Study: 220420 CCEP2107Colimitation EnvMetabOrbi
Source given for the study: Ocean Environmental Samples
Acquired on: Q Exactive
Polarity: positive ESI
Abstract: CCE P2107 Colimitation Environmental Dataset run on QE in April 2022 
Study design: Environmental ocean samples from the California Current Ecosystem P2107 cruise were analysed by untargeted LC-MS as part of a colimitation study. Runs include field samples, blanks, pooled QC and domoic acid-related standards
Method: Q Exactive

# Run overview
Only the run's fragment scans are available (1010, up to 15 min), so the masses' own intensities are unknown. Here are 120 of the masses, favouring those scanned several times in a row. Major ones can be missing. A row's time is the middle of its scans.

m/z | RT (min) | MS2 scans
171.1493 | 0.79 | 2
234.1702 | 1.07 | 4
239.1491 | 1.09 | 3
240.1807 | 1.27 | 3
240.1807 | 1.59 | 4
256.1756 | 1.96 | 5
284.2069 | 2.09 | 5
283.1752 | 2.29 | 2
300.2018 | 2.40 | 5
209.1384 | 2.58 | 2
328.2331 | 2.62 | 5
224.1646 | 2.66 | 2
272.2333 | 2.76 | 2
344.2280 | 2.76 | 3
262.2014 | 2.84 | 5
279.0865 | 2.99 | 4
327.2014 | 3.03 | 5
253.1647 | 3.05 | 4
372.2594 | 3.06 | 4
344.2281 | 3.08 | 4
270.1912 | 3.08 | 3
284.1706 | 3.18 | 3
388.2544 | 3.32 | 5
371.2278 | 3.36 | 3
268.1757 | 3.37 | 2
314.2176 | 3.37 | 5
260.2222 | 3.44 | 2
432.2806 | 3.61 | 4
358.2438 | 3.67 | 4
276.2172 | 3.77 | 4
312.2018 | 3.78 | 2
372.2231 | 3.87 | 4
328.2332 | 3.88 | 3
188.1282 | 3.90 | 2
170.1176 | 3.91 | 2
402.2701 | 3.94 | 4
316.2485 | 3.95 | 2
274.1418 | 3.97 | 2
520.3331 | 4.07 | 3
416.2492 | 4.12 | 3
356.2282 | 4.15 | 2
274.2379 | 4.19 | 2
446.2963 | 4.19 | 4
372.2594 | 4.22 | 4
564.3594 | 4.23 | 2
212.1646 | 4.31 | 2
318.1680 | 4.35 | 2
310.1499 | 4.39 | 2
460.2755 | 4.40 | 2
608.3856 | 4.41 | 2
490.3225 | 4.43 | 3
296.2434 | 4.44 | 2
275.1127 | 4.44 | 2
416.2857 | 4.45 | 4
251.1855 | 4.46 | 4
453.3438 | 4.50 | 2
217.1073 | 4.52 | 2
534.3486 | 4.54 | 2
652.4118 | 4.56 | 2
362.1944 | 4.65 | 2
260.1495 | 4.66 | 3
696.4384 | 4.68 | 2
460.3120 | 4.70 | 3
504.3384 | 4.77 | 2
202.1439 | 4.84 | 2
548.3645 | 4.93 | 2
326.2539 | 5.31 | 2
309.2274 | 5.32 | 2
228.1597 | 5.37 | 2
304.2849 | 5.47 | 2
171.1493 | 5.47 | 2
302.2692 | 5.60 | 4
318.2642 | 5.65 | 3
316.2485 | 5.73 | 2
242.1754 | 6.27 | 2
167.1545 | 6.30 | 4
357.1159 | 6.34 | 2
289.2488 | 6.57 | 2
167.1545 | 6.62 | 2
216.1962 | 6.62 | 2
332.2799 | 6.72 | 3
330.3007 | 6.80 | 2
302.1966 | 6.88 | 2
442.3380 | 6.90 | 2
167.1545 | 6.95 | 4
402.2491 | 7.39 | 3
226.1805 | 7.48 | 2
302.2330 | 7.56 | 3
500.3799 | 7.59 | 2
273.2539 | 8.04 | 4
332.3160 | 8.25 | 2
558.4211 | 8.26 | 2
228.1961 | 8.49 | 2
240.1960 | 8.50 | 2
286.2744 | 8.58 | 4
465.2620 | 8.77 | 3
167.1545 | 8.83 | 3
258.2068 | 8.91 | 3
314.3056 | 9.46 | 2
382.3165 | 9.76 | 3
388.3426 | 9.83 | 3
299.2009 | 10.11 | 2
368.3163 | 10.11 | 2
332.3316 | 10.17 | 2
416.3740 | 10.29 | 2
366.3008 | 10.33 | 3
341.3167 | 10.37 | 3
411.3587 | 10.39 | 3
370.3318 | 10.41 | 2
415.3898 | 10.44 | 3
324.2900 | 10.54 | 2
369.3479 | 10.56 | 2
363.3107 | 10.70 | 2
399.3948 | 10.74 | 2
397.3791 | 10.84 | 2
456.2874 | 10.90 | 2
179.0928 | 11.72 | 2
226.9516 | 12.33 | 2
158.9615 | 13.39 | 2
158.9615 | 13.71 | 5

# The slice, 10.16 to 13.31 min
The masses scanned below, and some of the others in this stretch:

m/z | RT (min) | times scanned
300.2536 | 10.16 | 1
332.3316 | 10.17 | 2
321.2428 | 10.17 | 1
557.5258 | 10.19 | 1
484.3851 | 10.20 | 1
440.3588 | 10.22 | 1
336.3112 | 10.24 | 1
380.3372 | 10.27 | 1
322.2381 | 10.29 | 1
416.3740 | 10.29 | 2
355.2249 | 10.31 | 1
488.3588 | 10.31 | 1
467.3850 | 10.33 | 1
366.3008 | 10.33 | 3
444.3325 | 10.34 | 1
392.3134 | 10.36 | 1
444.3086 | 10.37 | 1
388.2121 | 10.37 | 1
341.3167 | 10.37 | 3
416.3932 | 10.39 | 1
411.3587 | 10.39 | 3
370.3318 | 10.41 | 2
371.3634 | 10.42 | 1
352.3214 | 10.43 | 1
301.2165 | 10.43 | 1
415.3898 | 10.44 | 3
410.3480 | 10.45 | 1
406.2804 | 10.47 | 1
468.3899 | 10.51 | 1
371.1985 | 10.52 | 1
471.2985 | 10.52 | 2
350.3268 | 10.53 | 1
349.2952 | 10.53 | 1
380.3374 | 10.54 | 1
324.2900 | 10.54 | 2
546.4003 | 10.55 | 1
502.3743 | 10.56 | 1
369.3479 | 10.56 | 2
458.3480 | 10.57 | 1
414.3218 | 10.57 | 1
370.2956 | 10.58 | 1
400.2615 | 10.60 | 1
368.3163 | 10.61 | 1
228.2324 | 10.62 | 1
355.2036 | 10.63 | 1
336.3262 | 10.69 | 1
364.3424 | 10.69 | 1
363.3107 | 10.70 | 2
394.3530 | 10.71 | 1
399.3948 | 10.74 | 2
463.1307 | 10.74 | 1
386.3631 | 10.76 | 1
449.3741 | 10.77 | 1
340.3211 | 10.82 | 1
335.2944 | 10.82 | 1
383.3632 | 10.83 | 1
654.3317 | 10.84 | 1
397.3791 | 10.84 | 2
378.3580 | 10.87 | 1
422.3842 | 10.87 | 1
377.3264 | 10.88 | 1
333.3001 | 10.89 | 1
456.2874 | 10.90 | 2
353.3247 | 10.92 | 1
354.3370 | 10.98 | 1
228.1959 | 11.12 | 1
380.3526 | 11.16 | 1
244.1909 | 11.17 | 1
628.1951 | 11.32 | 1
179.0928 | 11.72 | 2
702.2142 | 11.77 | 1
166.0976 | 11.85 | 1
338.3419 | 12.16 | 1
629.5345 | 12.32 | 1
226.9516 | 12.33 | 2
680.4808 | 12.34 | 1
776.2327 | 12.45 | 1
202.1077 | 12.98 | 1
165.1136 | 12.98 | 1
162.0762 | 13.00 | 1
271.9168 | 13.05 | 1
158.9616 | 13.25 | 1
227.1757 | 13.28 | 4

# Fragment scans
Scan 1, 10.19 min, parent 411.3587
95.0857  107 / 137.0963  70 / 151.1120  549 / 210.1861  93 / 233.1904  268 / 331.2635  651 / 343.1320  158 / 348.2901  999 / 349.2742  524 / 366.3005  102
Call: Ranked ion formulas (unconfirmed): C24H47N2O3+, score 0.16. Mass differences fit C2H7N to 366.3005. Fragments with one fitting formula: 151.1120 C10H15O+, 137.0963 C9H13O+, 95.0857 C7H11+.

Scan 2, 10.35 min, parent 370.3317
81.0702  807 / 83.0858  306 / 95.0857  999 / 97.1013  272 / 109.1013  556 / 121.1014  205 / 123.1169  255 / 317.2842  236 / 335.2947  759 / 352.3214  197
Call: C22H44NO3+; most likely C22H43NO3 as [M+H]+. No structure assigned. Estimated probability 0.80.
Peak formulas, by exact mass: m/z 81.0702 C6H9+; m/z 83.0858 C6H11+; m/z 95.0857 C7H11+; m/z 97.1013 C7H13+; m/z 109.1013 C8H13+; m/z 121.1014 C9H13+; m/z 123.1169 C9H15+; m/z 317.2842 C22H37O+ (2 H2O + NH3 lost); m/z 335.2947 C22H39O2+ (H2O + NH3 lost); m/z 352.3214 C22H42NO2+ (H2O lost)

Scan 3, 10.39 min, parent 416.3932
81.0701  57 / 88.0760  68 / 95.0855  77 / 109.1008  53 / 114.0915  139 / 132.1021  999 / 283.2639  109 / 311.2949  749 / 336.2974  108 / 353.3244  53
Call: Fragments with one fitting formula: 132.1021 C6H14NO2+, 114.0915 C6H12NO+, 109.1008 C8H13+, 95.0855 C7H11+, 88.0760 C4H10NO+, 81.0701 C6H9+.

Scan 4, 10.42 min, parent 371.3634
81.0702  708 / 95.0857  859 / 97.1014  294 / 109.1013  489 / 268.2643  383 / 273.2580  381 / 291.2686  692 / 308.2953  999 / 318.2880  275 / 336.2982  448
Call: Ranked ion formulas (unconfirmed): C22H47N2O2+, score 0.28. Fragments with one fitting formula: 109.1013 C8H13+, 97.1014 C7H13+, 95.0857 C7H11+, 81.0702 C6H9+.

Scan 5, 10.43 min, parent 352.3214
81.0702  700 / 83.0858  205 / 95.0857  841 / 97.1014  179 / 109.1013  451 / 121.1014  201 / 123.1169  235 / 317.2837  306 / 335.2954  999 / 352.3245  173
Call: Elutes with scan 2, and the two masses fit one molecule, C22H43NO3, as [M+H]+ there and [M+H-H2O]+ here. So this ion is probably C22H42NO2+.
Peak formulas, by exact mass: m/z 81.0702 C6H9+; m/z 83.0858 C6H11+; m/z 95.0857 C7H11+; m/z 97.1014 C7H13+; m/z 109.1013 C8H13+; m/z 121.1014 C9H13+; m/z 123.1169 C9H15+; m/z 317.2837 C22H37O+ (H2O + NH3 lost); m/z 335.2954 C22H39O2+ (NH3 lost); m/z 352.3245 precursor

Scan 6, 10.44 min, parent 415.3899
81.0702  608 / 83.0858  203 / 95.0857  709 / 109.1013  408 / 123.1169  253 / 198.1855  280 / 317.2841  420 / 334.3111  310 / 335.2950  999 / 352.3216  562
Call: Ranked ion formulas (unconfirmed): C24H51N2O3+, score 0.45. Fragments with one fitting formula: 123.1169 C9H15+, 109.1013 C8H13+, 95.0857 C7H11+, 83.0858 C6H11+, 81.0702 C6H9+.

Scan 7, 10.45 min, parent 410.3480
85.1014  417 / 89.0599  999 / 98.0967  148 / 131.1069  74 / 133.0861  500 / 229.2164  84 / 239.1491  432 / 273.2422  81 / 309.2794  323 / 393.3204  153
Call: C21H48NO6+; most likely C21H44O6 as [M+NH4]+. No structure assigned. Estimated probability 0.92.
Candidates for C21H44O6 [M+NH4]+, with the chance of each: 2-[2-[2-[2-(2-undecoxyethoxy)ethoxy]ethoxy]ethoxy]ethanol, CCCCCCCCCCCOCCOCCOCCOCCOCCO (0.22); CCCCCCCCCC(C)OCCOCCOCCOCCOCCO (0.13); something else (0.65)
Peak formulas, by exact mass: m/z 85.1014 C6H13+; m/z 131.1069 C7H15O2+; m/z 239.1491 C10H23O6+ (C11H25N lost); m/z 309.2794 C20H37O2+; m/z 393.3204 C21H45O6+ (NH3 lost)

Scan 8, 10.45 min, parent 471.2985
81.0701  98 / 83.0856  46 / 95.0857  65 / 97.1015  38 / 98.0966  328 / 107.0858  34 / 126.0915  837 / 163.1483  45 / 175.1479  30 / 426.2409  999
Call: Mass differences fit C2H7N to 426.2409. Fragments with one fitting formula: 126.0915 C7H12NO+, 98.0966 C6H12N+, 95.0857 C7H11+, 81.0701 C6H9+.

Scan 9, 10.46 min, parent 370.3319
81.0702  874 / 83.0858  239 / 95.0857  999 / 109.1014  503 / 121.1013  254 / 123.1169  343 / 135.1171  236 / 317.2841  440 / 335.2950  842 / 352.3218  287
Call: The ion is C22H44NO3+. Estimated probability 1.00.
Peak formulas, by exact mass: m/z 81.0702 C6H9+; m/z 83.0858 C6H11+; m/z 95.0857 C7H11+; m/z 109.1014 C8H13+; m/z 121.1013 C9H13+; m/z 123.1169 C9H15+; m/z 135.1171 C10H15+; m/z 317.2841 C22H37O+ (2 H2O + NH3 lost); m/z 335.2950 C22H39O2+ (H2O + NH3 lost); m/z 352.3218 C22H42NO2+ (H2O lost)

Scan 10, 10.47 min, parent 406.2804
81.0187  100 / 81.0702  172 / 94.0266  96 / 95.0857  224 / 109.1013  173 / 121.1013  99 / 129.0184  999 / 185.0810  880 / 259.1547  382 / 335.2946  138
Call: [M+NH4]+ of C20H36O7; a weak lead is CCCCCCOC(=O)C(O)(CC(=O)OCCCC)CC(=O)OCCCC or something close to it. Estimated probability 0.51.
Candidates for C20H36O7 [M+NH4]+, with the chance of each: CCCCCCOC(=O)C(O)(CC(=O)OCCCC)CC(=O)OCCCC (0.08); CCCCCCOC(=O)CC(O)(CC(=O)OCCCC)C(=O)OCCCC (in silico) (0.04); something else (0.88)
Peak formulas, by exact mass: m/z 81.0702 C6H9+; m/z 95.0857 C7H11+; m/z 109.1013 C8H13+; m/z 121.1013 C9H13+; m/z 129.0184 C5H5O4+; m/z 185.0810 C9H13O4+; m/z 259.1547 C13H23O5+ (C7H17NO2 lost)

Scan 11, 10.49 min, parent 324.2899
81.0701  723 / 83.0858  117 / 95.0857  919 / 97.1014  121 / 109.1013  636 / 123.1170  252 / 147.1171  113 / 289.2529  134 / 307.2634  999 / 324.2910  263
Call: The ion is C20H38NO2+. Estimated probability 1.00.
Peak formulas, by exact mass: m/z 81.0701 C6H9+; m/z 83.0858 C6H11+; m/z 95.0857 C7H11+; m/z 97.1014 C7H13+; m/z 109.1013 C8H13+; m/z 123.1170 C9H15+; m/z 147.1171 C11H15+; m/z 289.2529 C20H33O+ (H2O + NH3 lost); m/z 307.2634 C20H35O2+ (NH3 lost); m/z 324.2910 precursor

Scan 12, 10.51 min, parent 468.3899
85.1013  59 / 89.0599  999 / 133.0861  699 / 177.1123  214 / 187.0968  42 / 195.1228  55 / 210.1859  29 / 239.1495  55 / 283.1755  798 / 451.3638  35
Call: C24H54NO7+; most likely C24H50O7 as [M+NH4]+. No structure assigned. Estimated probability 0.84. Likely class: Organooxygen compounds.
Candidates for C24H50O7 [M+NH4]+, with the chance of each: Hexaethylene glycol monododecyl ether, CCCCCCCCCCCCOCCOCCOCCOCCOCCOCCO (0.29); CCCCCCCCCCC(C)OCCOCCOCCOCCOCCOCCO (in silico) (0.05); something else (0.66)
Peak formulas, by exact mass: m/z 85.1013 C6H13+; m/z 187.0968 C9H15O4+; m/z 195.1228 C8H19O5+; m/z 239.1495 C10H23O6+; m/z 283.1755 C12H27O7+ (C12H27N lost)

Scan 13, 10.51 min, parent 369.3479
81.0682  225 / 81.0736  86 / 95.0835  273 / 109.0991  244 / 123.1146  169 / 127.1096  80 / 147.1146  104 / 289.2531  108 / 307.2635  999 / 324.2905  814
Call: Best ion formula, uncertain: C22H45N2O2+. Another ion of the same compound would help confirm this. Much of the strong signal is not assigned to this ion.

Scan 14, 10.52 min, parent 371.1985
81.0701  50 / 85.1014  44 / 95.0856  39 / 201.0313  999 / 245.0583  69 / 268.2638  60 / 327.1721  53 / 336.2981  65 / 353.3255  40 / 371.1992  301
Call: Best ion formula, uncertain: C21H32KO3+. Another ion of the same compound would help confirm this. Estimated probability 0.57.
Peak formulas, by exact mass: m/z 81.0701 C6H9+; m/z 85.1014 C6H13+; m/z 201.0313 C10H10KO2+ (C11H22O lost); m/z 245.0583 C12H14KO3+ (C9H18 lost); m/z 327.1721 C19H28KO2+ (C2H4O lost); m/z 371.1992 precursor

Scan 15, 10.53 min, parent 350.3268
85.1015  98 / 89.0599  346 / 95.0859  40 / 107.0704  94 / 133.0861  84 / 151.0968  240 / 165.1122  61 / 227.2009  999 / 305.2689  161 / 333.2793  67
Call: The ion is C19H44NO4+. This scan alone may not settle the call. Much of the strong signal is not assigned to this ion.

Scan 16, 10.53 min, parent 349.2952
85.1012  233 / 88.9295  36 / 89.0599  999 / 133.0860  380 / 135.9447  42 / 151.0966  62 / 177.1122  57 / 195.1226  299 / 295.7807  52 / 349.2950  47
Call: C19H41O5+; most likely C19H40O5 as [M+H]+. No structure assigned. Estimated probability 0.99.
Candidates for C19H40O5 [M+H]+, with the chance of each: 2-[2-[2-(2-undecoxyethoxy)ethoxy]ethoxy]ethanol, CCCCCCCCCCCOCCOCCOCCOCCO (0.43); 2-[2-[2-[2-(3-methyldecoxy)ethoxy]ethoxy]ethoxy]ethanol, CCCCCCCC(C)CCOCCOCCOCCOCCO (0.06); 2-[2-[2-[2-(2-methyldecoxy)ethoxy]ethoxy]ethoxy]ethanol, CCCCCCCCC(C)COCCOCCOCCOCCO (0.05); 2-[2-[2-[2-(9-methyldecoxy)ethoxy]ethoxy]ethoxy]ethanol, CC(C)CCCCCCCCOCCOCCOCCOCCO (0.04); 2-[2-[2-[2-(4-methyldecoxy)ethoxy]ethoxy]ethoxy]ethanol, CCCCCCC(C)CCCOCCOCCOCCOCCO (0.03); something else (0.39)
Peak formulas, by exact mass: m/z 85.1012 C6H13+; m/z 151.0966 C6H15O4+ (C13H26O lost); m/z 195.1226 C8H19O5+ (C11H22 lost); m/z 349.2950 precursor

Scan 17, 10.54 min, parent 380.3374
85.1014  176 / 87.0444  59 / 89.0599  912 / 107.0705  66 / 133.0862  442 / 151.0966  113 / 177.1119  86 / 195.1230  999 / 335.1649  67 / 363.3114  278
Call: [M+NH4]+ of C20H42O5; probably 3,6,9,12-Tetraoxatetracosan-1-ol, CCCCCCCCCCCCOCCOCCOCCOCCO or a near isomer. Estimated probability 0.90.
Candidates for C20H42O5 [M+NH4]+, with the chance of each: 3,6,9,12-Tetraoxatetracosan-1-ol, CCCCCCCCCCCCOCCOCCOCCOCCO (0.41); 2-[2-[2-[2-(3-methylundecoxy)ethoxy]ethoxy]ethoxy]ethanol, CCCCCCCCC(C)CCOCCOCCOCCOCCO (0.06); something else (0.53)
Peak formulas, by exact mass: m/z 85.1014 C6H13+; m/z 87.0444 C4H7O2+; m/z 107.0705 C4H11O3+; m/z 151.0966 C6H15O4+; m/z 195.1230 C8H19O5+ (C12H27N lost); m/z 363.3114 C20H43O5+ (NH3 lost)

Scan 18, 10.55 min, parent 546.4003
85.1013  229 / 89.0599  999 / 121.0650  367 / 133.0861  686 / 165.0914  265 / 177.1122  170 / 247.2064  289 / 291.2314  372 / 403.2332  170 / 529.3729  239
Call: [M+NH4]+ of C29H52O8; a weak lead is CCCCCCCCCc1ccc(OCCOCCOCCOCCOCCOCCOCCO)cc1 or something close to it. Estimated probability 0.52.
Candidates for C29H52O8 [M+NH4]+, with the chance of each: CCCCCCCCCc1ccc(OCCOCCOCCOCCOCCOCCOCCO)cc1 (0.22); CCCCCCC(C)(C)c1ccc(OCCOCCOCCOCCOCCOCCOCCO)cc1 (0.18); something else (0.60)
Peak formulas, by exact mass: m/z 85.1013 C6H13+; m/z 121.0650 C8H9O+; m/z 165.0914 C10H13O2+; m/z 247.2064 C17H27O+; m/z 291.2314 C19H31O2+; m/z 403.2332 C20H35O8+ (C9H21N lost); m/z 529.3729 C29H53O8+ (NH3 lost)

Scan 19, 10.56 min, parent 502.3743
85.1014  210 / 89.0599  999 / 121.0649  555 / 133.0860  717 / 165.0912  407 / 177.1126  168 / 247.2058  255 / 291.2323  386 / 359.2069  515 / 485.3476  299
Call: C27H52NO7+; most likely C27H48O7 as [M+NH4]+. No structure assigned. Estimated probability 1.00.
Candidates for C27H48O7 [M+NH4]+, with the chance of each: CCCCCCC(C)(C)c1ccc(OCCOCCOCCOCCOCCOCCO)cc1 (0.21); CCCCCCCCCc1ccc(OCCOCCOCCOCCOCCOCCO)cc1 (0.14); something else (0.65)
Peak formulas, by exact mass: m/z 85.1014 C6H13+; m/z 121.0649 C8H9O+; m/z 165.0912 C10H13O2+; m/z 247.2058 C17H27O+; m/z 359.2069 C18H31O7+ (C9H21N lost); m/z 485.3476 C27H49O7+ (NH3 lost)

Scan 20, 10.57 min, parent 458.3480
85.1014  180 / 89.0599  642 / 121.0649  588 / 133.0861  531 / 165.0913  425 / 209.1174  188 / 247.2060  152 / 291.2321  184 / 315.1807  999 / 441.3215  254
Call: C25H48NO6+; most likely C25H44O6 as [M+NH4]+. No structure assigned. Estimated probability 1.00.
Candidates for C25H44O6 [M+NH4]+, with the chance of each: CCCCCCC(C)(C)c1ccc(OCCOCCOCCOCCOCCO)cc1 (0.28); CCCCCCCCCc1ccc(OCCOCCOCCOCCOCCO)cc1 (0.14); something else (0.58)
Peak formulas, by exact mass: m/z 85.1014 C6H13+; m/z 121.0649 C8H9O+; m/z 165.0913 C10H13O2+; m/z 209.1174 C12H17O3+; m/z 247.2060 C17H27O+; m/z 315.1807 C16H27O6+ (C9H21N lost); m/z 441.3215 C25H45O6+ (NH3 lost)

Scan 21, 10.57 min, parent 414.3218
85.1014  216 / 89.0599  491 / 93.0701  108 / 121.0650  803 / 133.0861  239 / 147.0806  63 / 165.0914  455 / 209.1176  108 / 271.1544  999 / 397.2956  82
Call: C23H44NO5+; most likely C23H40O5 as [M+NH4]+. No structure assigned. Estimated probability 1.00.
Peak formulas, by exact mass: m/z 85.1014 C6H13+; m/z 93.0701 C7H9+; m/z 121.0650 C8H9O+; m/z 147.0806 C10H11O+; m/z 165.0914 C10H13O2+; m/z 209.1176 C12H17O3+; m/z 271.1544 C14H23O5+ (C9H21N lost); m/z 397.2956 C23H41O5+ (NH3 lost)

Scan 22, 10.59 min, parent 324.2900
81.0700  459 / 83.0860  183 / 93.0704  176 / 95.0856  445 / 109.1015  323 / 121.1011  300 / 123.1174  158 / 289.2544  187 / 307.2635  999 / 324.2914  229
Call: The ion is C20H38NO2+. Estimated probability 1.00.
Peak formulas, by exact mass: m/z 81.0700 C6H9+; m/z 83.0860 C6H11+; m/z 93.0704 C7H9+; m/z 95.0856 C7H11+; m/z 109.1015 C8H13+; m/z 121.1011 C9H13+; m/z 123.1174 C9H15+; m/z 307.2635 C20H35O2+ (NH3 lost); m/z 324.2914 precursor

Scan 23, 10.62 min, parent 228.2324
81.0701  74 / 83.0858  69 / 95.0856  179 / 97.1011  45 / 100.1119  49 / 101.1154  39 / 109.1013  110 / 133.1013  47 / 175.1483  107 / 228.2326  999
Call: C14H30NO+; most likely C14H29NO as [M+H]+. No structure assigned. Estimated probability 0.91.
Candidates for C14H29NO [M+H]+, with the chance of each: 2-aminotetradec-3-en-1-ol, CCCCCCCCCCC=CC(N)CO (0.26); something else (0.74)
Peak formulas, by exact mass: m/z 81.0701 C6H9+; m/z 83.0858 C6H11+ (C8H19NO lost); m/z 95.0856 C7H11+; m/z 97.1011 C7H13+ (C7H17NO lost); m/z 100.1119 C6H14N+ (C8H16O lost); m/z 109.1013 C8H13+; m/z 228.2326 precursor

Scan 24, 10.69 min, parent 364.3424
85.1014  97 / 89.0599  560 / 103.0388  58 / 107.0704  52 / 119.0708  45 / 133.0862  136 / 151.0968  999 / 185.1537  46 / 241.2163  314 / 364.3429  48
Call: C20H46NO4+; most likely C20H42O4 as [M+NH4]+. No structure assigned. Estimated probability 0.92.
Candidates for C20H42O4 [M+NH4]+, with the chance of each: 2-[2-(2-tetradecoxyethoxy)ethoxy]ethanol, CCCCCCCCCCCCCCOCCOCCOCCO (0.59); something else (0.41)
Peak formulas, by exact mass: m/z 85.1014 C6H13+; m/z 103.0388 C4H7O3+; m/z 107.0704 C4H11O3+; m/z 119.0708 C5H11O3+; m/z 151.0968 C6H15O4+; m/z 185.1537 C11H21O2+; m/z 364.3429 precursor

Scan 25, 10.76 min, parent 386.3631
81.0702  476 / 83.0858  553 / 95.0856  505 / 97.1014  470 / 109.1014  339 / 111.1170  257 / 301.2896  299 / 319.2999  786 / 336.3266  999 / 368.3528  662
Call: C23H48NO3+; most likely C23H47NO3 as [M+H]+. No structure assigned. Estimated probability 0.87.
Peak formulas, by exact mass: m/z 81.0702 C6H9+; m/z 83.0858 C6H11+; m/z 95.0856 C7H11+; m/z 97.1014 C7H13+; m/z 109.1014 C8H13+; m/z 111.1170 C8H15+; m/z 301.2896 C22H37+; m/z 319.2999 C22H39O+; m/z 336.3266 C22H42NO+; m/z 368.3528 C23H46NO2+ (H2O lost)

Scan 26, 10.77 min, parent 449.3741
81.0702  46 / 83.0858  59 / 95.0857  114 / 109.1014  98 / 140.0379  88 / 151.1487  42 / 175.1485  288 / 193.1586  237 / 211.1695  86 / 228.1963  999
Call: Formula C27H48N2O3 ([M+H]+), rings plus double bonds: 5. No structure assigned.
Peak formulas, by exact mass: m/z 81.0702 C6H9+; m/z 83.0858 C6H11+; m/z 95.0857 C7H11+; m/z 109.1014 C8H13+; m/z 151.1487 C11H19+; m/z 175.1485 C13H19+; m/z 193.1586 C13H21O+; m/z 211.1695 C13H23O2+; m/z 228.1963 C13H26NO2+

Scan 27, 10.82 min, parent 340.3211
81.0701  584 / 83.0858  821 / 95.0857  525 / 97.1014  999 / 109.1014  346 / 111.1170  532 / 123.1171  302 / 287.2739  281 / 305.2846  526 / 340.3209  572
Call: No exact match. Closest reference: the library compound, NCCCCCCCCCCCCCCCC(=O)C1CCCCC1 ([M+H]+ 338.3417), shifted by +1.9793 (+O -CH2). Ion C21H42NO2+, neutral C21H41NO2. The scaffold is a hypothesis.
Peak formulas, by exact mass: m/z 81.0701 C6H9+; m/z 83.0858 C6H11+; m/z 95.0857 C7H11+; m/z 97.1014 C7H13+; m/z 109.1014 C8H13+; m/z 111.1170 C8H15+; m/z 123.1171 C9H15+; m/z 305.2846 C21H37O+ (H2O + NH3 lost); m/z 340.3209 precursor

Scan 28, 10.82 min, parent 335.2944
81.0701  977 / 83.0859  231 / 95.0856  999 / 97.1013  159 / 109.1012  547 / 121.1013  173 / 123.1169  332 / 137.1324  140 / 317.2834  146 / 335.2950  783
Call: The ion is C22H39O2+. Estimated probability 1.00.
Peak formulas, by exact mass: m/z 81.0701 C6H9+; m/z 83.0859 C6H11+; m/z 95.0856 C7H11+; m/z 97.1013 C7H13+; m/z 109.1012 C8H13+; m/z 121.1013 C9H13+; m/z 123.1169 C9H15+; m/z 137.1324 C10H17+ (C12H22O2 lost); m/z 317.2834 C22H37O+ (H2O lost); m/z 335.2950 precursor

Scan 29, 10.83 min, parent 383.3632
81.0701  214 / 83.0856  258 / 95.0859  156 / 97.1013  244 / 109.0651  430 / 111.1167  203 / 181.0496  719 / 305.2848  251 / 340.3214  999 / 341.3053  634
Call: Fragments with one fitting formula: 111.1167 C8H15+, 109.0651 C7H9O+, 97.1013 C7H13+, 95.0859 C7H11+, 83.0856 C6H11+, 81.0701 C6H9+.

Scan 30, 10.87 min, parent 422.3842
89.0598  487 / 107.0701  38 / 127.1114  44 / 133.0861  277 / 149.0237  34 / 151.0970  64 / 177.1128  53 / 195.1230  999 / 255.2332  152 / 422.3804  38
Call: C23H52NO5+; most likely C23H48O5 as [M+NH4]+. No structure assigned. Estimated probability 0.91.
Candidates for C23H48O5 [M+NH4]+, with the chance of each: 2-[2-[2-(2-pentadecoxyethoxy)ethoxy]ethoxy]ethanol, CCCCCCCCCCCCCCCOCCOCCOCCOCCO (0.48); something else (0.52)
Peak formulas, by exact mass: m/z 127.1114 C8H15O+; m/z 151.0970 C6H15O4+; m/z 195.1230 C8H19O5+; m/z 422.3804 precursor

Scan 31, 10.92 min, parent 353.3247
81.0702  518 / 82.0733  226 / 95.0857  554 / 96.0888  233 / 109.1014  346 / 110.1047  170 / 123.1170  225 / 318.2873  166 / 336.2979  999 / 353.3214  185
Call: Ranked ion formulas (unconfirmed): C18H42N4NaO+, score 0.11. Mass differences fit NH3 to 336.2979, H2O + NH3 to 318.2873. Fragments with one fitting formula: 123.1170 C9H15+, 109.1014 C8H13+, 95.0857 C7H11+, 81.0702 C6H9+.

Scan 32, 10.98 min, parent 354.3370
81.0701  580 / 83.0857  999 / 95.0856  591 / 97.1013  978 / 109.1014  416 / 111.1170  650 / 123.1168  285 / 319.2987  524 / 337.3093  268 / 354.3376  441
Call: The ion is C22H44NO2+. Estimated probability 0.96.
Peak formulas, by exact mass: m/z 81.0701 C6H9+; m/z 83.0857 C6H11+; m/z 95.0856 C7H11+; m/z 97.1013 C7H13+; m/z 109.1014 C8H13+; m/z 111.1170 C8H15+; m/z 123.1168 C9H15+; m/z 354.3376 precursor

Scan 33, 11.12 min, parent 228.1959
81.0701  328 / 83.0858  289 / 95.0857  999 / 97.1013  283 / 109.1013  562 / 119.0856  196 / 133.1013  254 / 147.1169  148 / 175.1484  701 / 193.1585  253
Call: The ion is C13H26NO2+. Estimated probability 1.00.
Peak formulas, by exact mass: m/z 81.0701 C6H9+ (C7H17NO2 lost); m/z 83.0858 C6H11+ (C7H15NO2 lost); m/z 95.0857 C7H11+ (C6H15NO2 lost); m/z 97.1013 C7H13+ (C6H13NO2 lost); m/z 109.1013 C8H13+ (C5H13NO2 lost); m/z 119.0856 C9H11+; m/z 133.1013 C10H13+; m/z 147.1169 C11H15+; m/z 175.1484 C13H19+ (2 H2O + NH3 lost); m/z 193.1585 C13H21O+ (H2O + NH3 lost)

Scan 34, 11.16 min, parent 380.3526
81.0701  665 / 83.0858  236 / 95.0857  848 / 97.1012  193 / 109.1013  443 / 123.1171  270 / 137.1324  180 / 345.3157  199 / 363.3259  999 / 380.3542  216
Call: C24H46NO2+; most likely C24H42O2 as [M+NH4]+. No structure assigned. Estimated probability 0.85.
Peak formulas, by exact mass: m/z 81.0701 C6H9+; m/z 83.0858 C6H11+; m/z 95.0857 C7H11+; m/z 97.1012 C7H13+; m/z 109.1013 C8H13+; m/z 123.1171 C9H15+; m/z 137.1324 C10H17+; m/z 345.3157 C24H41O+ (H2O + NH3 lost); m/z 363.3259 C24H43O2+ (NH3 lost); m/z 380.3542 precursor

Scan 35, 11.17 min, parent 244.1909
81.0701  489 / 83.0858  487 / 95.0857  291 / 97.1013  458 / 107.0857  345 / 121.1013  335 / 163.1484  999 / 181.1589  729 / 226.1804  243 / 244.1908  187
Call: The ion is C13H26NO3+. Estimated probability 1.00.
Peak formulas, by exact mass: m/z 81.0701 C6H9+ (C7H17NO3 lost); m/z 83.0858 C6H11+ (C7H15NO3 lost); m/z 95.0857 C7H11+ (C6H15NO3 lost); m/z 97.1013 C7H13+ (C6H13NO3 lost); m/z 107.0857 C8H11+; m/z 121.1013 C9H13+; m/z 163.1484 C12H19+; m/z 181.1589 C12H21O+ (CH5NO2 lost); m/z 226.1804 C13H24NO2+ (H2O lost); m/z 244.1908 precursor

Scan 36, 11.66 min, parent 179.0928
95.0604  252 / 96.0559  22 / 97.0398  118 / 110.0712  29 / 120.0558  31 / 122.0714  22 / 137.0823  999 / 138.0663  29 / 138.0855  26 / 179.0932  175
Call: The ion is C8H11N4O+. Estimated probability 0.96.
Peak formulas, by exact mass: m/z 95.0604 C5H7N2+ (C3H4N2O lost); m/z 97.0398 C4H5N2O+ (C4H6N2 lost); m/z 137.0823 C6H9N4+ (C2H2O lost); m/z 179.0932 precursor

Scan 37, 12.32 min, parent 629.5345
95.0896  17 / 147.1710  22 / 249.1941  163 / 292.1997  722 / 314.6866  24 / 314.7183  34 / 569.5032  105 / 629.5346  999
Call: Best ion formula, uncertain: C36H70N4NaO3+. Estimated probability 0.56.
Peak formulas, by exact mass: m/z 249.1941 C13H26N2NaO+; m/z 292.1997 C14H27N3NaO2+; m/z 569.5032 C35H66N2NaO2+ (CH4N2O lost); m/z 629.5346 precursor

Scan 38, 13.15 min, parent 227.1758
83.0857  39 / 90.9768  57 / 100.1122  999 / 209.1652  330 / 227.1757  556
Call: The ion is C12H23N2O2+. Estimated probability 1.00.
Peak formulas, by exact mass: m/z 100.1122 C6H14N+ (C6H9NO2 lost); m/z 209.1652 C12H21N2O+ (H2O lost); m/z 227.1757 precursor

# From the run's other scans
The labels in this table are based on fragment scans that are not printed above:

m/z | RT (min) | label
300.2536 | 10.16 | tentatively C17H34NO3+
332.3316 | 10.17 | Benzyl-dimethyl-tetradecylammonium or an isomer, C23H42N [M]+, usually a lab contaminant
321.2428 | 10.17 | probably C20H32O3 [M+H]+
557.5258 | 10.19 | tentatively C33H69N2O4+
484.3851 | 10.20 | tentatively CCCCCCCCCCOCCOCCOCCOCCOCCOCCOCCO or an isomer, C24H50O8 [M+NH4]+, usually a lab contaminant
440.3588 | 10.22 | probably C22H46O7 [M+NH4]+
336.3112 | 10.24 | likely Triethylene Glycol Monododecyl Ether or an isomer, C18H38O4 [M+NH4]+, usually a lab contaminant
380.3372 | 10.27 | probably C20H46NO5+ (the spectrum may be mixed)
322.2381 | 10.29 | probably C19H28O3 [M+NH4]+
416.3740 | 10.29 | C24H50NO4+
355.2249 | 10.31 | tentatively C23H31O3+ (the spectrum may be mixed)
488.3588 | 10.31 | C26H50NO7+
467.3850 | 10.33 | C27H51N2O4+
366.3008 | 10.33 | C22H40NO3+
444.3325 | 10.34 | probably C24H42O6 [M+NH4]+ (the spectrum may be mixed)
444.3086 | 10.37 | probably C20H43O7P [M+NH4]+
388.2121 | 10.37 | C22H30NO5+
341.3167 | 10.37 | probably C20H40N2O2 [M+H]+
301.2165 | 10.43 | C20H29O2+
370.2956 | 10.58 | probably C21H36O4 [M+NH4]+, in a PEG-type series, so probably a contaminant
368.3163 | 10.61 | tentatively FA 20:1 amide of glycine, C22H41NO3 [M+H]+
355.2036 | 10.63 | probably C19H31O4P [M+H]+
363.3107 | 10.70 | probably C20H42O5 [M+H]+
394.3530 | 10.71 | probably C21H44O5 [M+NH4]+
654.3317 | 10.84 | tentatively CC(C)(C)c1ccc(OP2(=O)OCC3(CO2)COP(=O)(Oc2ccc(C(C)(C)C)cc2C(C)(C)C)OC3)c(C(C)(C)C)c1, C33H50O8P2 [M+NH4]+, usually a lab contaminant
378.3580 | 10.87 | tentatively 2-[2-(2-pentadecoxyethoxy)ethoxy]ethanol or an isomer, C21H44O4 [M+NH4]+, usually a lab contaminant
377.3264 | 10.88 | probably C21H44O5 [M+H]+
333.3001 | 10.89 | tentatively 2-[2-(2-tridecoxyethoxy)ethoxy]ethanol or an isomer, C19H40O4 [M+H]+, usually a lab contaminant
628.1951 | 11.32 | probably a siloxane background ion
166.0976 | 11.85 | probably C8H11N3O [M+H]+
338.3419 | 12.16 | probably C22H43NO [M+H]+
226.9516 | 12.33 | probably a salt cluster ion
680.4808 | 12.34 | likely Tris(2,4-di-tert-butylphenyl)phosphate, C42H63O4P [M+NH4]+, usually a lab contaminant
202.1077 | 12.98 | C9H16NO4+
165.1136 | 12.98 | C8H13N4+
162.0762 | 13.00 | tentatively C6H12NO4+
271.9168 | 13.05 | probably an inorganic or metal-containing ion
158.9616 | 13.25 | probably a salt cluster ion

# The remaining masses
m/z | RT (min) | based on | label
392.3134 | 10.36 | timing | probably [M+Na]+ of the molecule that gives 370.3318 (C22H43NO3)
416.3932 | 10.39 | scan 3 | unknown
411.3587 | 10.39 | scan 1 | unknown
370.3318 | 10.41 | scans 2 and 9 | probably C22H43NO3 [M+H]+
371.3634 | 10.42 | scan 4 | unknown
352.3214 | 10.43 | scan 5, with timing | probably [M+H-H2O]+ of the molecule that gives 370.3318 (C22H43NO3)
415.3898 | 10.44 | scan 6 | unknown
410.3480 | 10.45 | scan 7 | probably C21H44O6 [M+NH4]+
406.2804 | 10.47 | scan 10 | tentatively CCCCCCOC(=O)C(O)(CC(=O)OCCCC)CC(=O)OCCCC or an isomer, C20H36O7 [M+NH4]+, usually a lab contaminant
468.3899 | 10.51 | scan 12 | probably C24H50O7 [M+NH4]+
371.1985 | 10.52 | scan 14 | tentatively C21H32KO3+
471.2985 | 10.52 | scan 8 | unknown
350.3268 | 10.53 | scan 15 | probably C19H44NO4+ (the spectrum may be mixed)
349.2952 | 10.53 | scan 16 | probably C19H40O5 [M+H]+
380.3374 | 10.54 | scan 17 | likely 3,6,9,12-Tetraoxatetracosan-1-ol or an isomer, C20H42O5 [M+NH4]+, usually a lab contaminant
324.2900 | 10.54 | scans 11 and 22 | C20H38NO2+
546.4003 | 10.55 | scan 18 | tentatively CCCCCCCCCc1ccc(OCCOCCOCCOCCOCCOCCOCCO)cc1 or an isomer, C29H52O8 [M+NH4]+, usually a lab contaminant
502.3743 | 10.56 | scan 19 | probably C27H48O7 [M+NH4]+, in a PEG-type series, so probably a contaminant
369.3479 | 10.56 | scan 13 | tentatively C22H45N2O2+ (the spectrum may be mixed)
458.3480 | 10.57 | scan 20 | probably C25H44O6 [M+NH4]+, in a PEG-type series, so probably a contaminant
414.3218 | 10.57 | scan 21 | probably C23H40O5 [M+NH4]+, in a PEG-type series, so probably a contaminant
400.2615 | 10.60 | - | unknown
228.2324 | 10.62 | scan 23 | probably C14H29NO [M+H]+
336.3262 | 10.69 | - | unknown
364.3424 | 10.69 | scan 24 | probably C20H42O4 [M+NH4]+
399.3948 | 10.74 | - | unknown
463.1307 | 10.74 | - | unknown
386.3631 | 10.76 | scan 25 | probably C23H47NO3 [M+H]+
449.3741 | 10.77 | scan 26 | probably C27H48N2O3 [M+H]+
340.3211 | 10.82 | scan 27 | probably C21H41NO2 [M+H]+
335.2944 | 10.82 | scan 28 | C22H39O2+
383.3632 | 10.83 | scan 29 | unknown
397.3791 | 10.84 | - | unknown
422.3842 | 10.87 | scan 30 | probably C23H48O5 [M+NH4]+
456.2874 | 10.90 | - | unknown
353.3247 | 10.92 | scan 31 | unknown
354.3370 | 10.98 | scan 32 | C22H44NO2+
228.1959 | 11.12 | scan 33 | C13H26NO2+
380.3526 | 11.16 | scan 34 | probably C24H42O2 [M+NH4]+
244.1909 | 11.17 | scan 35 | C13H26NO3+
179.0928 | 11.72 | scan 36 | C8H11N4O+
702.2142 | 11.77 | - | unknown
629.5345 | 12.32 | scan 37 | tentatively C36H70N4NaO3+
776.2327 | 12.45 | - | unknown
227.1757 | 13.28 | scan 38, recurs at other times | C12H23N2O2+ (perhaps background, or a peak's tail)

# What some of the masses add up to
- At 10.41 min, 3 masses probably come from one molecule, C22H43NO3: 370.3318 [M+H]+, 392.3134 [M+Na]+ and 352.3214 [M+H-H2O]+.